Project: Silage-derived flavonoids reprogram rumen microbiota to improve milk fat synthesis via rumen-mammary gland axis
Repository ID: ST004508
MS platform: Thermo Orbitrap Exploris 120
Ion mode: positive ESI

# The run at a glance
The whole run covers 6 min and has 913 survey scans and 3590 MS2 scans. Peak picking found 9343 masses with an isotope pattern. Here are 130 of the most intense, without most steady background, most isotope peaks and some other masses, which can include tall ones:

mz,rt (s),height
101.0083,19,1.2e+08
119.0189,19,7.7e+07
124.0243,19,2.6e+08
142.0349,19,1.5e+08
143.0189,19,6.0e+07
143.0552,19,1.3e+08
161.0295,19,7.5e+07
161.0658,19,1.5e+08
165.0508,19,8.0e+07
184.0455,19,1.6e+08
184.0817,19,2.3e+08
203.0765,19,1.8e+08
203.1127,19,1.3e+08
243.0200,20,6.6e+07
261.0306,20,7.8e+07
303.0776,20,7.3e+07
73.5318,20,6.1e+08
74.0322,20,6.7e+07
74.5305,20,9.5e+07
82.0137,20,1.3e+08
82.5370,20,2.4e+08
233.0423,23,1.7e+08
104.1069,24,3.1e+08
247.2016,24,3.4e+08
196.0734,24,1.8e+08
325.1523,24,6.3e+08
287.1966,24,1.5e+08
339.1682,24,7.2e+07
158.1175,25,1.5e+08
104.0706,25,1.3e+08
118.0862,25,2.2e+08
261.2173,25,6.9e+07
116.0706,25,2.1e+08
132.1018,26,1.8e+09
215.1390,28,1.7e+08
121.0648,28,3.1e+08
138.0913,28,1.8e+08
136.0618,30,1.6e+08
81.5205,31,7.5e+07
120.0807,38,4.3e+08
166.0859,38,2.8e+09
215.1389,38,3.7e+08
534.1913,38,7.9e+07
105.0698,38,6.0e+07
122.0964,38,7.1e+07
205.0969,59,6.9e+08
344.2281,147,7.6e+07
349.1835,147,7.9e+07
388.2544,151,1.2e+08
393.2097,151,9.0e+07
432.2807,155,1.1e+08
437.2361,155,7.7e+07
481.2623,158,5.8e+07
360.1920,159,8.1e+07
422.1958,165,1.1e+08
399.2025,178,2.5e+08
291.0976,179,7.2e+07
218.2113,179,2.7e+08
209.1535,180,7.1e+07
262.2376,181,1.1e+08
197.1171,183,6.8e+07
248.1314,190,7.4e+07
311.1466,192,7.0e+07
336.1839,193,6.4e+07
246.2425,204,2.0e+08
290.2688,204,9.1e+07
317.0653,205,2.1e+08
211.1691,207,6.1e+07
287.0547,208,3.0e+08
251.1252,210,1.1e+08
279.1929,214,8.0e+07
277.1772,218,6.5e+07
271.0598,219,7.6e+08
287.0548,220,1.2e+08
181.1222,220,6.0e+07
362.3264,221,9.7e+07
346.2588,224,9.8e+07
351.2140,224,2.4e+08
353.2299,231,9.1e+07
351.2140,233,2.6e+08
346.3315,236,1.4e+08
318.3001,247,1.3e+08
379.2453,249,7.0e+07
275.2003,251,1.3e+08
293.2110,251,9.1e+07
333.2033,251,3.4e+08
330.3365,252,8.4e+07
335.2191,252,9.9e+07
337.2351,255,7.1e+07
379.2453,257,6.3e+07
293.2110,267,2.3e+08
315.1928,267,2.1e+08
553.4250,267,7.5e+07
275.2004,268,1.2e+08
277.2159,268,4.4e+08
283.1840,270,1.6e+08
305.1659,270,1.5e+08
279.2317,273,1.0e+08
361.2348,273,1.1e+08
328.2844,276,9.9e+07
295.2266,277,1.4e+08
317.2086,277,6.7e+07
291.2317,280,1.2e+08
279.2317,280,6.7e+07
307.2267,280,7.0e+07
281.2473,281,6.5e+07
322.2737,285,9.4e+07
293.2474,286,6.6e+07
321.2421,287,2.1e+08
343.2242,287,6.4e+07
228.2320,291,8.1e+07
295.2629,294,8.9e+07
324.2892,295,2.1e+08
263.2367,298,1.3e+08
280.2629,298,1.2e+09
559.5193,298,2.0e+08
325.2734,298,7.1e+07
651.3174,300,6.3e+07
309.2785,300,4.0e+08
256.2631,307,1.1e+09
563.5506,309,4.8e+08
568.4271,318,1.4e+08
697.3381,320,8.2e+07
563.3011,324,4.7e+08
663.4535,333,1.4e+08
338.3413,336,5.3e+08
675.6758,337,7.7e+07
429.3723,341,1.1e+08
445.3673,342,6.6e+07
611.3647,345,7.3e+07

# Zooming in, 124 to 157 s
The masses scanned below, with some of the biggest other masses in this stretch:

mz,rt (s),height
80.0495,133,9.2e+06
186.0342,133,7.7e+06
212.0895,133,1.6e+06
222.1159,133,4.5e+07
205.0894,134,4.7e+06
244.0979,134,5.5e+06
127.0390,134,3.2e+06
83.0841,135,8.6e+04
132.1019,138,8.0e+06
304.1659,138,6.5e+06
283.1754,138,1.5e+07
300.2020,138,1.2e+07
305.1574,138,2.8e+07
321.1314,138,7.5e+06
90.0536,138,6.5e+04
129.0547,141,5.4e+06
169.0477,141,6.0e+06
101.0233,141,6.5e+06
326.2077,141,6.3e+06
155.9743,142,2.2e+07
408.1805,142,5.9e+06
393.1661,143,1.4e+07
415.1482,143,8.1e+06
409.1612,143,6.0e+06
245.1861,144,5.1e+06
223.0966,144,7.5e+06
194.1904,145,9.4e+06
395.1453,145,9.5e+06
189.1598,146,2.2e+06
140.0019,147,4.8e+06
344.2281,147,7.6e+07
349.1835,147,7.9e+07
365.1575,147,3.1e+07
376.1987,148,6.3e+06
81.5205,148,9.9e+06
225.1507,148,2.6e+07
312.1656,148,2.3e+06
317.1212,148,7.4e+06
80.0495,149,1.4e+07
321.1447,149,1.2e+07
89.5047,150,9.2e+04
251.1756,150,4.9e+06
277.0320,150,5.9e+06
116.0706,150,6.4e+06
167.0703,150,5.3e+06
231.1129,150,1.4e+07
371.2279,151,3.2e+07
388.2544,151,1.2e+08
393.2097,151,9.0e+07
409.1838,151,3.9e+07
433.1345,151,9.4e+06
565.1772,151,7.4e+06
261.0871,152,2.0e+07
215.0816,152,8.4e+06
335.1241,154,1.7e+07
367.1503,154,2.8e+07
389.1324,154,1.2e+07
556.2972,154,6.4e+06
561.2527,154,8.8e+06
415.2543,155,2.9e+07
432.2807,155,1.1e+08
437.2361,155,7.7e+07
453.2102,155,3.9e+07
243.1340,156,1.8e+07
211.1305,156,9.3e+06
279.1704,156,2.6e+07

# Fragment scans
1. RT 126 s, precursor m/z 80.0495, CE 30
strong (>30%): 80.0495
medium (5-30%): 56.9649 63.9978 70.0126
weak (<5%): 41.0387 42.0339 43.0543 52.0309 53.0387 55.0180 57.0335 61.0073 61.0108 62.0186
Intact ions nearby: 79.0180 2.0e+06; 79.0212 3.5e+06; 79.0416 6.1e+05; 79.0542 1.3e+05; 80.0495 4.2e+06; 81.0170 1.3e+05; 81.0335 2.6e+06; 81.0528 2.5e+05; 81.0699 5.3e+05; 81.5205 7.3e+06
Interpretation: Best ion formula, uncertain: C5H6N+. This spectrum alone may not be enough to confirm it.

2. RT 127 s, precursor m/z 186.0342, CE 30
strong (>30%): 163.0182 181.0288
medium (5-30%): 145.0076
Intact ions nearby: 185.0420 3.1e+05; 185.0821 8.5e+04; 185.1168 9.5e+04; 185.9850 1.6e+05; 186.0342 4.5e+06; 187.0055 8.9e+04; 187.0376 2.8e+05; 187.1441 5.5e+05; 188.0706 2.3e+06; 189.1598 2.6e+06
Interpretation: Reads as metal adduct ion. (p = 0.63)

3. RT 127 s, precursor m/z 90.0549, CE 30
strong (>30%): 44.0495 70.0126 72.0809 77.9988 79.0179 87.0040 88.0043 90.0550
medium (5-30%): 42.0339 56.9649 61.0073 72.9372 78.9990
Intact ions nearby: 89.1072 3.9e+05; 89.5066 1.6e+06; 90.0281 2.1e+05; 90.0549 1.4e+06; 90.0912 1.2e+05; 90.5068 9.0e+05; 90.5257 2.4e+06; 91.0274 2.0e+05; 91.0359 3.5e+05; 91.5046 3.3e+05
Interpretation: [M+H]+ of C3H7NO2; best candidate, uncertain: Alanine, CC(N)C(=O)O. Much of the strong signal is not assigned to this ion. The spectrum may be mixed.

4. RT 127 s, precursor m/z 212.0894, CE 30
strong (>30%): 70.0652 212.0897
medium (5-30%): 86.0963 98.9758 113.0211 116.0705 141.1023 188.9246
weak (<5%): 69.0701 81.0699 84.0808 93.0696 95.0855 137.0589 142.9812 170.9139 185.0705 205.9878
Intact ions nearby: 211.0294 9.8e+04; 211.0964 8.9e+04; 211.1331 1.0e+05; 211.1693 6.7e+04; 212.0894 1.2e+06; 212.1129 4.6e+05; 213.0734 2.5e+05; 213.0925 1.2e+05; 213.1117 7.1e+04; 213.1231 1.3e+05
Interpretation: [M+Na]+ of C8H15NO4; a weak lead is N-Lactoyl-valine (N-Lac-Val), CC(O)C(=O)NC(C(=O)O)C(C)C or something close to it. (p = 0.55). Likely class: Carboxylic acids and derivatives.
Chance of each structure for C8H15NO4 [M+Na]+: N-Lactoyl-valine (N-Lac-Val), CC(O)C(=O)NC(C(=O)O)C(C)C 0.47; CCCC(NC(=O)C(C)O)C(=O)O (in silico) 0.03; other 0.50
Assigned peaks: 69.0701: C5H9+; 70.0652: C4H8N+; 81.0699: C6H9+; 84.0808: C5H10N+; 86.0963: C5H12N+; 93.0696: C7H9+; 95.0855: C7H11+; 113.0211: C3H6NaO3+ (loss of C5H9NO); 116.0705: C5H10NO2+ (loss of C3H5NaO2); 137.0589: C8H9O2+; 212.0897: C8H15NNaO4+ precursor

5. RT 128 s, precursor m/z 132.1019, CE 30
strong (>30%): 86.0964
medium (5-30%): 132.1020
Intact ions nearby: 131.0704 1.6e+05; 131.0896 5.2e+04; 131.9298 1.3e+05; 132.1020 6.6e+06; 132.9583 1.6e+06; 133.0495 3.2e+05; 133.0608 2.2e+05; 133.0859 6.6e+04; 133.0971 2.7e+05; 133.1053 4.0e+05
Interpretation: [M+H]+ of C6H13NO2; a weak lead is Leucine, CC(C)CC(N)C(=O)O or something close to it. (p = 0.60).
Assigned peaks: 86.0964: C5H12N+ (loss of CH2O2); 132.1020: C6H14NO2+ precursor

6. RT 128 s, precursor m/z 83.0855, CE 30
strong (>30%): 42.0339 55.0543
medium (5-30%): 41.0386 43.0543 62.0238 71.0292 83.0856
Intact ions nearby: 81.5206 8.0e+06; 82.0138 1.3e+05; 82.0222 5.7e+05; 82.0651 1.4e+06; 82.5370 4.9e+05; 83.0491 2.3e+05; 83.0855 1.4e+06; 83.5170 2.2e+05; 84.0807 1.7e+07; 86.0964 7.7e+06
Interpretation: Composition C6H11+; not identified further. Much of the strong signal is not assigned to this ion. The spectrum may be mixed.

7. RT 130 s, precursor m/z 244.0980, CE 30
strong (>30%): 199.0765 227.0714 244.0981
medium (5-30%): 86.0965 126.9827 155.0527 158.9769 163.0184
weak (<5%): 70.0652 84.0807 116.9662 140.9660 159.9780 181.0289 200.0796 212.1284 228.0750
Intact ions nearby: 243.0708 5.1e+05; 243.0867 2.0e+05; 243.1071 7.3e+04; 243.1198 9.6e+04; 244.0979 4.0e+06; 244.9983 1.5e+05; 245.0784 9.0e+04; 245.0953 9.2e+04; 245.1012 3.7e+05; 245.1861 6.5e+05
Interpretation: Ion C9H19NNaO3S+, likely [M+Na]+ of C9H19NO3S; structure open. (p = 0.76).
Chance of each structure for C9H19NO3S [M+Na]+: 3-sulfanylhexan-1-ol-cysteine, CCCC(CCO)SCC(N)C(=O)O 0.14; other 0.86
Assigned peaks: 70.0652: C4H8N+; 84.0807: C5H10N+; 86.0965: C5H12N+; 126.9827: C3H4NaO2S+; 155.0527: C8H11OS+; 199.0765: C8H16NaO2S+ (loss of CH3NO); 227.0714: C9H16NaO3S+ (loss of NH3); 244.0981: C9H19NNaO3S+ precursor

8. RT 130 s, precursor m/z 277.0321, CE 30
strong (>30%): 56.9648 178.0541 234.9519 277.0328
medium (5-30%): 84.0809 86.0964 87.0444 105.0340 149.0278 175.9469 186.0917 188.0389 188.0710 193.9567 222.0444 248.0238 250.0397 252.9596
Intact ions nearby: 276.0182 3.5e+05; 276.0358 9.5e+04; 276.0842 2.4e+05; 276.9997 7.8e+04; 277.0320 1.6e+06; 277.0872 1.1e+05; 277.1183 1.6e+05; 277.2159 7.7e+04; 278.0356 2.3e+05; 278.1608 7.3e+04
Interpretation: Small ions: 87.0444 C4H7O2+. Formula: undetermined. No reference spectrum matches.

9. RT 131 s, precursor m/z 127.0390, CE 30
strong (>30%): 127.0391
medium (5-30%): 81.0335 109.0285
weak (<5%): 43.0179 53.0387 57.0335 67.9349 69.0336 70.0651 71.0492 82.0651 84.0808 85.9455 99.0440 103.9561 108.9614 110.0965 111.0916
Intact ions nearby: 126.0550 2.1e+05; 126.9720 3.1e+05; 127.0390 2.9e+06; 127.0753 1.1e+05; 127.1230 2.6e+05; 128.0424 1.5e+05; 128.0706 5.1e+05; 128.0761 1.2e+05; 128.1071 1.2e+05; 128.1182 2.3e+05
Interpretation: Mass differences fit H2O to 109.0285, CO to 99.0440, CH2O2 to 81.0335, C2H2O3 to 53.0387. Small ions: 109.0285 C6H5O2+, 99.0440 C5H7O2+, 81.0335 C5H5O+, 71.0492 C4H7O+, 69.0336 C4H5O+, 57.0335 C3H5O+, 53.0387 C4H5+, 43.0179 C2H3O+. Formula: undetermined. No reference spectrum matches.

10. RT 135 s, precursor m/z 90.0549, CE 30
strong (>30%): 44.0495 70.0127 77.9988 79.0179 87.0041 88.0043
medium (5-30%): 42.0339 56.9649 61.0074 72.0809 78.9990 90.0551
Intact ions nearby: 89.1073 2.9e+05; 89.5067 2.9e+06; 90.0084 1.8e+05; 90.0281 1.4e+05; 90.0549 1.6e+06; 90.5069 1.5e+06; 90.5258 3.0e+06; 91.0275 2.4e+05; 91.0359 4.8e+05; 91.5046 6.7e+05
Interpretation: Composition C3H8NO2+; not identified further. Much of the strong signal is not assigned to this ion. The spectrum may be mixed.

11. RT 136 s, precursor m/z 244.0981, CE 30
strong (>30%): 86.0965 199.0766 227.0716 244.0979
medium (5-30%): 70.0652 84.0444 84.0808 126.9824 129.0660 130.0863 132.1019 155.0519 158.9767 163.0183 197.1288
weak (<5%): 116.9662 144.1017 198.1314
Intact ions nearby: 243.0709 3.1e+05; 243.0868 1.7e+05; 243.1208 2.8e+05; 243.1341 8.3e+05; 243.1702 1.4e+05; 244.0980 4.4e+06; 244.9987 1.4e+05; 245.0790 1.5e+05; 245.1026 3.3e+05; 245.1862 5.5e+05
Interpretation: Ion C9H19NNaO3S+, likely [M+Na]+ of C9H19NO3S; structure open. (p = 0.75).
Chance of each structure for C9H19NO3S [M+Na]+: 3-sulfanylhexan-1-ol-cysteine, CCCC(CCO)SCC(N)C(=O)O 0.14; other 0.86
Assigned peaks: 70.0652: C4H8N+; 84.0444: C4H6NO+; 84.0808: C5H10N+; 86.0965: C5H12N+; 126.9824: C3H4NaO2S+; 130.0863: C6H12NO2+; 132.1019: C6H14NO2+; 144.1017: C7H14NO2+ (loss of C2H5NaOS); 155.0519: C8H11OS+; 199.0766: C8H16NaO2S+ (loss of CH3NO); 227.0716: C9H16NaO3S+ (loss of NH3); 244.0979: C9H19NNaO3S+ precursor

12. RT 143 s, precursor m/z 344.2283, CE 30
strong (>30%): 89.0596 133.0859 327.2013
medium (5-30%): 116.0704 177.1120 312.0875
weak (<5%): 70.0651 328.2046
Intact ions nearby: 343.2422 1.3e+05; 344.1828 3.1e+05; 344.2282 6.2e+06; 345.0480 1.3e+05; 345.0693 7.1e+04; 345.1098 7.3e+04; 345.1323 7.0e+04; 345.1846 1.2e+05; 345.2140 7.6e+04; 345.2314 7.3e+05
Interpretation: heptaethylene glycol, OCCOCCOCCOCCOCCOCCOCCO; C14H30O8, [M+NH4]+. No standard was run. (p = 0.95). Likely class: Organooxygen compounds.
Chance of each structure for C14H30O8 [M+NH4]+: heptaethylene glycol, OCCOCCOCCOCCOCCOCCOCCO 0.95; other 0.05
Assigned peaks: 89.0596: C4H9O2+; 133.0859: C6H13O3+; 177.1120: C8H17O4+; 327.2013: C14H31O8+ (loss of NH3)

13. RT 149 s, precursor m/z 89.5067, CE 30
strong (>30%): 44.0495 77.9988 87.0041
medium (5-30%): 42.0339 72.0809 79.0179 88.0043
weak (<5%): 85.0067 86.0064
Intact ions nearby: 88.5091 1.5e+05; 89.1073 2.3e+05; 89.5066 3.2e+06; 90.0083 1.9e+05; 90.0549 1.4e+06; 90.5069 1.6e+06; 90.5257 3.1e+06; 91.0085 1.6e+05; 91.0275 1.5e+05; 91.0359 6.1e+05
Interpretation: Formula: undetermined. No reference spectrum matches.

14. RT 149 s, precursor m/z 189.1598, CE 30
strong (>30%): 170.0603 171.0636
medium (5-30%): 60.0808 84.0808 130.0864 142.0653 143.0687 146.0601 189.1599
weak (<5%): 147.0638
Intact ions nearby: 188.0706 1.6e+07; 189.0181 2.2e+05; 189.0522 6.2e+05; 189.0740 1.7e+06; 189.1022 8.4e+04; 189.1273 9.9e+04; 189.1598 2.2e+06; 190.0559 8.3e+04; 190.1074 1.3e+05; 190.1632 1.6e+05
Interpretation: Composition C9H21N2O2+; not identified further. Much of the strong signal is not assigned to this ion. The spectrum may be mixed.

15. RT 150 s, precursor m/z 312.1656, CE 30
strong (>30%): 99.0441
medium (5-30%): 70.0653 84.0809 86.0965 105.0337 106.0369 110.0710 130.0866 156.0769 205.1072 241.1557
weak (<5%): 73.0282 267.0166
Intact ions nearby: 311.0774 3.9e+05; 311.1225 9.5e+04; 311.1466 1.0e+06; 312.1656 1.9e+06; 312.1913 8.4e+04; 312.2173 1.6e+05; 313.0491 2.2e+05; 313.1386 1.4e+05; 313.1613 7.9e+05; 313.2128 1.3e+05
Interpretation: Best ion formula, uncertain: C12H26NO8+. This spectrum alone may not be enough to confirm it. (p = 0.75).
Chance of each structure for C12H22O8 [M+NH4]+: O=COCCOCCOCCOCCOCCOC=O (in silico) 0.11; other 0.89
Assigned peaks: 73.0282: C3H5O2+; 99.0441: C5H7O2+; 105.0337: C7H5O+; 205.1072: C9H17O5+

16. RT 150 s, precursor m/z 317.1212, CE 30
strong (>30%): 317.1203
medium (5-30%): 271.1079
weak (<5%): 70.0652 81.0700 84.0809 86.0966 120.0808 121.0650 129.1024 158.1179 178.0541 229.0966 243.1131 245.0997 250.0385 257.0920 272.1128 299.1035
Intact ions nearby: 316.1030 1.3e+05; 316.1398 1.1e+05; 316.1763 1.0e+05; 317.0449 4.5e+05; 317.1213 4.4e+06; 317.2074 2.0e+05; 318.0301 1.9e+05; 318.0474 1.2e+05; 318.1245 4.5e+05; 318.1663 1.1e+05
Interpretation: Small ions: 158.1179 C8H16NO2+, 129.1024 C6H13N2O+, 121.0650 C8H9O+, 120.0808 C8H10N+, 86.0966 C5H12N+, 84.0809 C5H10N+, 81.0700 C6H9+, 70.0652 C4H8N+. Formula: undetermined. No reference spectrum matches.

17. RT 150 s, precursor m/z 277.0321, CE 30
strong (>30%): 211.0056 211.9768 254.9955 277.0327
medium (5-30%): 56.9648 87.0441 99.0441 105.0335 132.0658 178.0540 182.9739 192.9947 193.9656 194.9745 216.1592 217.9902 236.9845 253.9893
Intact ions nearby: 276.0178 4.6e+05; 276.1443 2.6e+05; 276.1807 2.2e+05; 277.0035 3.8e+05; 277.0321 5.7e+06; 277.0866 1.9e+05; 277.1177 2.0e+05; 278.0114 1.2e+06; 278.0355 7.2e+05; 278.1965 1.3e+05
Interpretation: Small ions: 132.0658 C5H10NO3+, 99.0441 C5H7O2+, 87.0441 C4H7O2+. Formula: undetermined. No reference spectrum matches.

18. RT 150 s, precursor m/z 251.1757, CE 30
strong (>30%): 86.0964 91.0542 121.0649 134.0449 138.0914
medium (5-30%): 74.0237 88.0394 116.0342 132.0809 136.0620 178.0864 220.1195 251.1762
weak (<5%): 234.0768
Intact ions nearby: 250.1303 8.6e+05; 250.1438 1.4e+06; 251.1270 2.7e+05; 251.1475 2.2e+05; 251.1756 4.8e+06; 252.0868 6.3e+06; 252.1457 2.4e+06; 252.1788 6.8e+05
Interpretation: Ion C14H23N2O2+, likely [M+H]+ of C14H22N2O2; structure open. (p = 0.86).
Assigned peaks: 74.0237: C2H4NO2+; 86.0964: C5H12N+; 88.0394: C3H6NO2+; 91.0542: C7H7+; 121.0649: C8H9O+; 132.0809: C9H10N+; 138.0914: C8H12NO+; 178.0864: C10H12NO2+ (loss of C4H11N); 251.1762: C14H23N2O2+ precursor

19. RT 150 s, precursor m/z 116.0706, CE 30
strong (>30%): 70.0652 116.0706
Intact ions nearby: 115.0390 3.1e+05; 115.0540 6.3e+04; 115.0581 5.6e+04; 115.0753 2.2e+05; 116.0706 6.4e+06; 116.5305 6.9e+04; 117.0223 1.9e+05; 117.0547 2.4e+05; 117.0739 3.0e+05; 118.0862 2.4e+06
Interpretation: [M+H]+ of C5H9NO2; best candidate, uncertain: Proline, O=C(O)C1CCCN1. (p = 0.54). Likely class: Carboxylic acids and derivatives.
Chance of each structure for C5H9NO2 [M+H]+: Proline, O=C(O)C1CCCN1 0.54; other 0.46
Assigned peaks: 70.0652: C4H8N+ (loss of CH2O2); 116.0706: C5H10NO2+ precursor

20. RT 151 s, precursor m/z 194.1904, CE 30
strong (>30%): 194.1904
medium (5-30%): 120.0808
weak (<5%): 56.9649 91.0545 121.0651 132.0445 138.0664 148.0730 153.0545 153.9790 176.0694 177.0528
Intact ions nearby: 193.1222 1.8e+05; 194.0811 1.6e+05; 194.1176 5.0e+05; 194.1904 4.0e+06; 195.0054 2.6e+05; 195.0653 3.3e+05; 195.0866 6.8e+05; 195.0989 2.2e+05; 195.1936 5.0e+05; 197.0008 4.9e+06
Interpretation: Formula: undetermined. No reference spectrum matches.

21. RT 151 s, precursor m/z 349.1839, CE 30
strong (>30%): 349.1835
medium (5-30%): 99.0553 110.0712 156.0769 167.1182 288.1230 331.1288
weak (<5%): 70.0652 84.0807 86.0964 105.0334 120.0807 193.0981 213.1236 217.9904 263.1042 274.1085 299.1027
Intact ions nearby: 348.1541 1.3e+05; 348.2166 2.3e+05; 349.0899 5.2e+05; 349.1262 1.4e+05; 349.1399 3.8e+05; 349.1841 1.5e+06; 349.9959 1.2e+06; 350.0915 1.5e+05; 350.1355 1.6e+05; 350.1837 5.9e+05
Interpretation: Comes out with scan 12, and together they fit one molecule, C14H30O8, as [M+NH4]+ there and [M+Na]+ here. Going by this scan only: Small ions: 167.1182 C9H15N2O+, 156.0769 C6H10N3O2+, 120.0807 C8H10N+, 110.0712 C5H8N3+, 99.0553 C4H7N2O+, 86.0964 C5H12N+, 84.0807 C5H10N+, 70.0652 C4H8N+. Formula: undetermined. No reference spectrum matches.

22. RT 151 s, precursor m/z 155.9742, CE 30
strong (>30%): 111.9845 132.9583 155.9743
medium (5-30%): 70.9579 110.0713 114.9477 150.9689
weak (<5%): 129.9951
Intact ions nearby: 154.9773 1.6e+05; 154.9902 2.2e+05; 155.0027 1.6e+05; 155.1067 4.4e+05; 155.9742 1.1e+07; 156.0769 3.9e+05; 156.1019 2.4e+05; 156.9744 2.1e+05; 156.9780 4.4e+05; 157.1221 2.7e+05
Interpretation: Reads as inorganic or metal-containing ion. (p = 0.80)

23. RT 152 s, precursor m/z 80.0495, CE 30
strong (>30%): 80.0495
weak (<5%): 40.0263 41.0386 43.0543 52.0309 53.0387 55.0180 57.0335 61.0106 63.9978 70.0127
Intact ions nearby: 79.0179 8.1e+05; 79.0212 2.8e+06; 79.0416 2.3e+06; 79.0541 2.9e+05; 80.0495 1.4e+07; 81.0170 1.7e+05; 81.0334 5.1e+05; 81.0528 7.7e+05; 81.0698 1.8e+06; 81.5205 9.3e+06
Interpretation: Best ion formula, uncertain: C5H6N+.

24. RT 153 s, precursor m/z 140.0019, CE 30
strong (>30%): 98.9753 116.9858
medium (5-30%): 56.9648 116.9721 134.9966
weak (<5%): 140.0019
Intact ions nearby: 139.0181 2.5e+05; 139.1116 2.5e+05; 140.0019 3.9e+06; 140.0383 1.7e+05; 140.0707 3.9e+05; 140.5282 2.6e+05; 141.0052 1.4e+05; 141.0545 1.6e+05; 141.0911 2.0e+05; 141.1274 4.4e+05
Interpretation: Reads as inorganic or metal-containing ion. (p = 0.80)

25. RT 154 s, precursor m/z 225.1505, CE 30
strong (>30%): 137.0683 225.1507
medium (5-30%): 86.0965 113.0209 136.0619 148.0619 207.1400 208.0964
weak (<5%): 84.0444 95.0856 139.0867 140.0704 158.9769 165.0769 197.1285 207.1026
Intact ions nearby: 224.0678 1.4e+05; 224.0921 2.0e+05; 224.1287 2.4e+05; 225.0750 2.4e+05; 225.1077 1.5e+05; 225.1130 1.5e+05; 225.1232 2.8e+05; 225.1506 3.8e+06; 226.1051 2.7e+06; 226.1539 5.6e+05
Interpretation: Mass differences fit H2O to 207.1400. Small ions: 95.0856 C7H11+. Formula: undetermined. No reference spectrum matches.

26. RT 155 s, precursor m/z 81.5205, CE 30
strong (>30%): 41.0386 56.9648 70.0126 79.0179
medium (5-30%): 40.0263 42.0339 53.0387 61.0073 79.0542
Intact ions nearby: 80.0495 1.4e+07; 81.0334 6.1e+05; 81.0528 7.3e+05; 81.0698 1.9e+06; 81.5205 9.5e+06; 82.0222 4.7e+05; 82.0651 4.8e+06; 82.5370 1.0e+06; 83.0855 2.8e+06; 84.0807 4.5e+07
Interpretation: Formula: undetermined. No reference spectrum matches.

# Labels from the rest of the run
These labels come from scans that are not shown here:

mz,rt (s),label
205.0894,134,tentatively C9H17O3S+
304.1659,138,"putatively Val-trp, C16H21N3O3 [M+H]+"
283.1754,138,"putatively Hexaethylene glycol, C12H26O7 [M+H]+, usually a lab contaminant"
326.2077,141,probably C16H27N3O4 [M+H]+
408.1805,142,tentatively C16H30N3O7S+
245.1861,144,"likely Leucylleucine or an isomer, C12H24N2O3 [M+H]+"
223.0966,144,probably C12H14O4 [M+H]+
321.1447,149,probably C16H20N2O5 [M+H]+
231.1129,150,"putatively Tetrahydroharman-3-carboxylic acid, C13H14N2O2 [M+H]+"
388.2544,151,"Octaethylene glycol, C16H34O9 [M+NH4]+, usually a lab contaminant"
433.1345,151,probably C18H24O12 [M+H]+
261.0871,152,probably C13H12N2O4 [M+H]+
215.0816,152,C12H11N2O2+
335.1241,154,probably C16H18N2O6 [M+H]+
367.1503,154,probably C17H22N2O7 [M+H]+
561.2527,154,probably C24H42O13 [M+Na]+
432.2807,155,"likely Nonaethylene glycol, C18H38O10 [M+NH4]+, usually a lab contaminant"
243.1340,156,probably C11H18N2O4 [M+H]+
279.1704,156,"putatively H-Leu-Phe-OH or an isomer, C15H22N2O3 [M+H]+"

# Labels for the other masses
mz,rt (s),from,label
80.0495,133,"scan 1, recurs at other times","tentatively C5H6N+ (perhaps background, or a peak's tail)"
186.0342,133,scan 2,probably a metal adduct ion
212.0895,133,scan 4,"tentatively N-Lactoyl-valine (N-Lac-Val) or an isomer, C8H15NO4 [M+Na]+"
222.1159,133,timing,probably [M+H]+ of the molecule that gives 244.0979 (C9H19NO3S)
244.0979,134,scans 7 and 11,probably C9H19NO3S [M+Na]+
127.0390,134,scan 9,unknown
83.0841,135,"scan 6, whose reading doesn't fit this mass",unknown
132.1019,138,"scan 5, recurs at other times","tentatively Leucine or an isomer, C6H13NO2 [M+H]+ (perhaps background, or a peak's tail)"
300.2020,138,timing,"probably [M+NH4]+ of the molecule that gives 283.1754 (putatively Hexaethylene glycol), usually a lab contaminant"
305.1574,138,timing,"probably [M+Na]+ of the molecule that gives 283.1754 (putatively Hexaethylene glycol), usually a lab contaminant"
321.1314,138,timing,"probably [M+K]+ of the molecule that gives 283.1754 (putatively Hexaethylene glycol), usually a lab contaminant"
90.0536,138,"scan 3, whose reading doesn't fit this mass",unknown
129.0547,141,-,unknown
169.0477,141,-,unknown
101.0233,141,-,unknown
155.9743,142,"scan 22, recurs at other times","probably an inorganic or metal-containing ion (perhaps background, or a peak's tail)"
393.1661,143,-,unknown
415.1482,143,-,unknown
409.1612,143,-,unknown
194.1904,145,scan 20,unknown
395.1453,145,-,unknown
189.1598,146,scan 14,probably C9H21N2O2+ (the spectrum may be mixed)
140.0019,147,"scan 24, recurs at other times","probably an inorganic or metal-containing ion (perhaps background, or a peak's tail)"
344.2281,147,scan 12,"heptaethylene glycol, C14H30O8 [M+NH4]+, usually a lab contaminant"
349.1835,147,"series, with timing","probably [M+Na]+ of the molecule that gives 344.2281 (heptaethylene glycol), usually a lab contaminant"
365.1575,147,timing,"probably [M+K]+ of the molecule that gives 344.2281 (heptaethylene glycol), usually a lab contaminant"
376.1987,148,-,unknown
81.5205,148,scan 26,unknown
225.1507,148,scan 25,unknown
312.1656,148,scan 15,tentatively C12H26NO8+
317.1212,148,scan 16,unknown
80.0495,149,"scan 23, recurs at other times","tentatively C5H6N+ (perhaps background, or a peak's tail)"
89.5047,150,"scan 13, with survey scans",probably an isotope peak of 87.5094
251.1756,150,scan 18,probably C14H22N2O2 [M+H]+
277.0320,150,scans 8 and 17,unknown
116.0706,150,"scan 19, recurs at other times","tentatively Proline, C5H9NO2 [M+H]+ (perhaps background, or a peak's tail)"
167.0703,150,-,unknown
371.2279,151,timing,"probably [M+H]+ of the molecule that gives 388.2544 (Octaethylene glycol), usually a lab contaminant"
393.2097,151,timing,"probably [M+Na]+ of the molecule that gives 388.2544 (Octaethylene glycol), usually a lab contaminant"
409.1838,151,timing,"probably [M+K]+ of the molecule that gives 388.2544 (Octaethylene glycol), usually a lab contaminant"
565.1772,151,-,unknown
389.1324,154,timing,probably [M+Na]+ of the molecule that gives 367.1503 (C17H22N2O7)
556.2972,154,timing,probably [M+NH4]+ of the molecule that gives 561.2527 (C24H42O13)
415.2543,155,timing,"probably [M+H]+ of the molecule that gives 432.2807 (likely Nonaethylene glycol), usually a lab contaminant"
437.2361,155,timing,"probably [M+Na]+ of the molecule that gives 432.2807 (likely Nonaethylene glycol), usually a lab contaminant"
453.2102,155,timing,"probably [M+K]+ of the molecule that gives 432.2807 (likely Nonaethylene glycol), usually a lab contaminant"
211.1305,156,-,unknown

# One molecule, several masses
- At 134 s, 2 masses probably come from one molecule, C9H19NO3S: 244.0979 [M+Na]+ and 222.1159 [M+H]+.
- At 138 s, 4 masses probably come from one molecule, putatively Hexaethylene glycol (C12H26O7), usually a lab contaminant: 283.1754 [M+H]+, 305.1574 [M+Na]+, 300.2020 [M+NH4]+ and 321.1314 [M+K]+.
- At 147 s, 3 masses probably come from one molecule, heptaethylene glycol (C14H30O8), usually a lab contaminant: 344.2281 [M+NH4]+, 349.1835 [M+Na]+ and 365.1575 [M+K]+.
- At 151 s, 4 masses probably come from one molecule, Octaethylene glycol (C16H34O9), usually a lab contaminant: 388.2544 [M+NH4]+, 371.2279 [M+H]+, 393.2097 [M+Na]+ and 409.1838 [M+K]+.
- At 154 s, 2 masses probably come from one molecule, C17H22N2O7: 367.1503 [M+H]+ and 389.1324 [M+Na]+.
- At 154 s, 2 masses probably come from one molecule, C24H42O13: 561.2527 [M+Na]+ and 556.2972 [M+NH4]+.
- At 155 s, 4 masses probably come from one molecule, likely Nonaethylene glycol (C18H38O10), usually a lab contaminant: 432.2807 [M+NH4]+, 415.2543 [M+H]+, 437.2361 [M+Na]+ and 453.2102 [M+K]+.